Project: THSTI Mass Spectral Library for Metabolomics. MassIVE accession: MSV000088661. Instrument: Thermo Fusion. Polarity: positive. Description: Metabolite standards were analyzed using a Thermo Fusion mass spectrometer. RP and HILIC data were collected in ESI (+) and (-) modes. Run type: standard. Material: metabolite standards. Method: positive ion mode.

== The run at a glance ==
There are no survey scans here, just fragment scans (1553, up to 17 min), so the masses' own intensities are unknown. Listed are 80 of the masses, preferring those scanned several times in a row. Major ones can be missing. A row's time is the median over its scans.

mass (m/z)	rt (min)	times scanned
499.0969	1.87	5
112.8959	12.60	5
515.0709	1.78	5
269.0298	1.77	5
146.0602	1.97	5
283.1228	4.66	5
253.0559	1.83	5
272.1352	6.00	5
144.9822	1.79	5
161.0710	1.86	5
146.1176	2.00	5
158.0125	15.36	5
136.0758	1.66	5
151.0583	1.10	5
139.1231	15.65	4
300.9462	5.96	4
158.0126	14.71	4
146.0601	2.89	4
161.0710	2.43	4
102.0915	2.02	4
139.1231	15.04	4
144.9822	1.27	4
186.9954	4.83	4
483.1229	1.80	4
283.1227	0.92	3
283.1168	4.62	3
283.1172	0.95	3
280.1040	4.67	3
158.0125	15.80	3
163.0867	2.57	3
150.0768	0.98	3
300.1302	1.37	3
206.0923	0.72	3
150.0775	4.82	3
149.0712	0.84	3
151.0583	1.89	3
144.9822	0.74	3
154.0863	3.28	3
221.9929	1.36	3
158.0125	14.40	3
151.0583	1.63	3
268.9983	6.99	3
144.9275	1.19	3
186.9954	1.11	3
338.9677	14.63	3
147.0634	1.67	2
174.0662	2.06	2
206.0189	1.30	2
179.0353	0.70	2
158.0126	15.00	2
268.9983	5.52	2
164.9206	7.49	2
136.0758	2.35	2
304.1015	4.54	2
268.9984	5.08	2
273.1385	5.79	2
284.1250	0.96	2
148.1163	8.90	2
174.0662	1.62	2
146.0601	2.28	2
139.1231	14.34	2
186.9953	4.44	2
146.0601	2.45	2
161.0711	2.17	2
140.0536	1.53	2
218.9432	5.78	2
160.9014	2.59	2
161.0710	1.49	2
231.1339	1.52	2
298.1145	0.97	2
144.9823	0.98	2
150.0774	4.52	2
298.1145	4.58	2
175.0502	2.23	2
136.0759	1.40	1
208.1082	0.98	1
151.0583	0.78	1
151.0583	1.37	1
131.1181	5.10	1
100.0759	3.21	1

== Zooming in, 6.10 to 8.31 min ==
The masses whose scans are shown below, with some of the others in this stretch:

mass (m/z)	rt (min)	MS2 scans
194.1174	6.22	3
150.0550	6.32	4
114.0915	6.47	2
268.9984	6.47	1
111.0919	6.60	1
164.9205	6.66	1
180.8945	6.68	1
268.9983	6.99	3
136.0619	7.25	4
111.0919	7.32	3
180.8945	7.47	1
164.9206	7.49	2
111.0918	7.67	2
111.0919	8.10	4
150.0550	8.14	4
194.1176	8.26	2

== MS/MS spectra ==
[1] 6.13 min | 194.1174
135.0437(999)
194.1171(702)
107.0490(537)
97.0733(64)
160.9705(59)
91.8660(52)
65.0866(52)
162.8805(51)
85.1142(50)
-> Composition C11H16NO2+; not identified further. Confidence 0.98.
Peaks: 194.1171: C11H16NO2+ (precursor) | 135.0437: C8H7O2+ (C3H9N lost) | 107.0490: C7H7O+ (C4H9NO lost)

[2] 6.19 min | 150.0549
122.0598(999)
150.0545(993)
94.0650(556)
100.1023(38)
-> C8H8NO2+; most likely C8H7NO2 as [M+H]+. No structure assigned. Confidence 0.92.
Ranked candidates for C8H7NO2 [M+H]+: 1,3-bis(ethenyl)pyrrole-2,5-dione, C=CC1=CC(=O)N(C=C)C1=O (0.10) | 2-methylpyridine-3,5-dicarbaldehyde, Cc1ncc(C=O)cc1C=O (0.03) | not listed (0.87)
Peaks: 150.0545: C8H8NO2+ (precursor) | 122.0598: C7H8NO+ (CO lost) | 94.0650: C6H8N+ (C2O2 lost)

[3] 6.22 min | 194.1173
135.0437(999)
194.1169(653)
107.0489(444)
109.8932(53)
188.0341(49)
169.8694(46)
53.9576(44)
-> Composition C11H16NO2+; not identified further. Confidence 0.97.
Peaks: 194.1169: C11H16NO2+ (precursor) | 135.0437: C8H7O2+ (C3H9N lost) | 107.0489: C7H7O+ (C4H9NO lost)

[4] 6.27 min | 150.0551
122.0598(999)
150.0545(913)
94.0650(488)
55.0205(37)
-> C8H8NO2+; most likely C8H7NO2 as [M+H]+. No structure assigned. Confidence 0.92.
Ranked candidates for C8H7NO2 [M+H]+: 4,7-dihydro-1H-indole-2,3-dione, O=C1NC2=C(CC=CC2)C1=O (0.28) | 6,7-dihydro-1H-indole-2,3-dione, O=C1NC2=C(C=CCC2)C1=O (0.05) | 2-methyl-5H-cyclopenta[c]pyrrole-1,3-dione, CN1C(=O)C2=CCC=C2C1=O (0.05) | not listed (0.62)
Peaks: 150.0545: C8H8NO2+ (precursor) | 122.0598: C7H8NO+ (CO lost) | 94.0650: C6H8N+ (C2O2 lost)

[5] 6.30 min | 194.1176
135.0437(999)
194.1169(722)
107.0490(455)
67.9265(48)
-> Composition C11H16NO2+; not identified further. Confidence 0.99.
Peaks: 194.1169: C11H16NO2+ (precursor) | 135.0437: C8H7O2+ (C3H9N lost) | 107.0490: C7H7O+ (C4H9NO lost)

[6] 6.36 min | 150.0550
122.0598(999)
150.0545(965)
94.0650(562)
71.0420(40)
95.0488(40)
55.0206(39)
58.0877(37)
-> Composition C8H8NO2+; not identified further. Confidence 1.00.
Peaks: 150.0545: C8H8NO2+ (precursor) | 122.0598: C7H8NO+ (CO lost) | 94.0650: C6H8N+ (C2O2 lost)

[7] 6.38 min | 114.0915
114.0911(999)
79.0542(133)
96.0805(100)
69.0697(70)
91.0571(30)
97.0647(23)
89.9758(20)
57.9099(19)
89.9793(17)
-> Composition C6H12NO+; not identified further. Confidence 1.00.
Peaks: 114.0911: C6H12NO+ (precursor) | 97.0647: C6H9O+ (NH3 lost) | 96.0805: C6H10N+ (H2O lost) | 79.0542: C6H7+ (H2O + NH3 lost) | 69.0697: C5H9+ (CH3NO lost)

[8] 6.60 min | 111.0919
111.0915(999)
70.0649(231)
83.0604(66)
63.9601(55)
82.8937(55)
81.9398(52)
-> Composition C6H11N2+; not identified further. Confidence 0.99.
Peaks: 111.0915: C6H11N2+ (precursor) | 83.0604: C4H7N2+ (C2H4 lost) | 70.0649: C4H8N+ (C2H3N lost)

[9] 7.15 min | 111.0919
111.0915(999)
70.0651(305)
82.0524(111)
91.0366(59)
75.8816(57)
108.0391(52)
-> Composition C6H11N2+; not identified further. Confidence 0.98.
Peaks: 111.0915: C6H11N2+ (precursor) | 70.0651: C4H8N+ (C2H3N lost)

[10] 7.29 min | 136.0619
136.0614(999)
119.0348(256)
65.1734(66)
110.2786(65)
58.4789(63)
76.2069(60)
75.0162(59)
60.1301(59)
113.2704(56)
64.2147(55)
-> Composition C5H6N5+; not identified further. A better scan would help confirm this.

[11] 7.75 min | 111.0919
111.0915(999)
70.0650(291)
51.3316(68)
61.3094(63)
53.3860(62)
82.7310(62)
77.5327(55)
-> Composition C6H11N2+; not identified further. A better scan would help confirm this.

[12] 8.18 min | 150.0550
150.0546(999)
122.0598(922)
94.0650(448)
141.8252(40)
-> C8H8NO2+; most likely C8H7NO2 as [M+H]+. No structure assigned. Confidence 0.92.
Ranked candidates for C8H7NO2 [M+H]+: 7-methyl-3aH-furo[3,2-c]pyridin-4-one, CC1=C2OC=CC2C(=O)N=C1 (0.15) | not listed (0.85)
Peaks: 150.0546: C8H8NO2+ (precursor) | 122.0598: C7H8NO+ (CO lost) | 94.0650: C6H8N+ (C2O2 lost)

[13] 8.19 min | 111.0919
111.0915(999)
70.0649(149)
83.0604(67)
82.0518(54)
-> Composition C6H11N2+; not identified further. Confidence 1.00.
Peaks: 111.0915: C6H11N2+ (precursor) | 83.0604: C4H7N2+ (C2H4 lost) | 70.0649: C4H8N+ (C2H3N lost)

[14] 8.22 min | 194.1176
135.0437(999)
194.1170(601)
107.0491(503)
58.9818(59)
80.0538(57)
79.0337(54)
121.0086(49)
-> Composition C11H16NO2+; not identified further. Confidence 0.99.
Peaks: 194.1170: C11H16NO2+ (precursor) | 135.0437: C8H7O2+ (C3H9N lost) | 107.0491: C7H7O+ (C4H9NO lost)

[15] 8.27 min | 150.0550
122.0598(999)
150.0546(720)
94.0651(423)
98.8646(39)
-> C8H8NO2+; most likely C8H7NO2 as [M+H]+. No structure assigned. Confidence 0.92.
Ranked candidates for C8H7NO2 [M+H]+: 6,7-dihydro-1H-indole-2,3-dione, O=C1NC2=C(C=CCC2)C1=O (0.28) | 4,7-dihydro-1H-indole-2,3-dione, O=C1NC2=C(CC=CC2)C1=O (0.04) | not listed (0.68)
Peaks: 150.0546: C8H8NO2+ (precursor) | 122.0598: C7H8NO+ (CO lost) | 94.0651: C6H8N+ (C2O2 lost)

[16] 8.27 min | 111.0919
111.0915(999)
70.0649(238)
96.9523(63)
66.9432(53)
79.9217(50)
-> Composition C6H11N2+; not identified further. Confidence 0.98.
Peaks: 111.0915: C6H11N2+ (precursor) | 70.0649: C4H8N+ (C2H3N lost)

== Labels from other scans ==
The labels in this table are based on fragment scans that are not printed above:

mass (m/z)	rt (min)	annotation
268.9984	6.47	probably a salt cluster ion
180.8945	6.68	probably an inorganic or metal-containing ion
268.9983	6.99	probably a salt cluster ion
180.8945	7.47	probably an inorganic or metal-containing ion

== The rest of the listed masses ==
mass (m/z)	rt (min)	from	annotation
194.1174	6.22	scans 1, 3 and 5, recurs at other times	C11H16NO2+ (perhaps background, or a peak's tail)
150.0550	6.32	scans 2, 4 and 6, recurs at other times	probably C8H7NO2 [M+H]+ (perhaps background, or a peak's tail)
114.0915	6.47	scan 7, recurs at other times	C6H12NO+ (perhaps background, or a peak's tail)
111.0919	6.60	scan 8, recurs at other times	C6H11N2+ (perhaps background, or a peak's tail)
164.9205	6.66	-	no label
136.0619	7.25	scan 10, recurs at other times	probably C5H6N5+ (perhaps background, or a peak's tail)
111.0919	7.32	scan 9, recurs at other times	C6H11N2+ (perhaps background, or a peak's tail)
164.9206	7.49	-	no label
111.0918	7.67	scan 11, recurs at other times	probably C6H11N2+ (perhaps background, or a peak's tail)
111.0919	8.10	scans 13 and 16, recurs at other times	C6H11N2+ (perhaps background, or a peak's tail)
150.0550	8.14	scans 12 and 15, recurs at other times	probably C8H7NO2 [M+H]+ (perhaps background, or a peak's tail)
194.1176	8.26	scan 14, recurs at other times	C11H16NO2+ (perhaps background, or a peak's tail)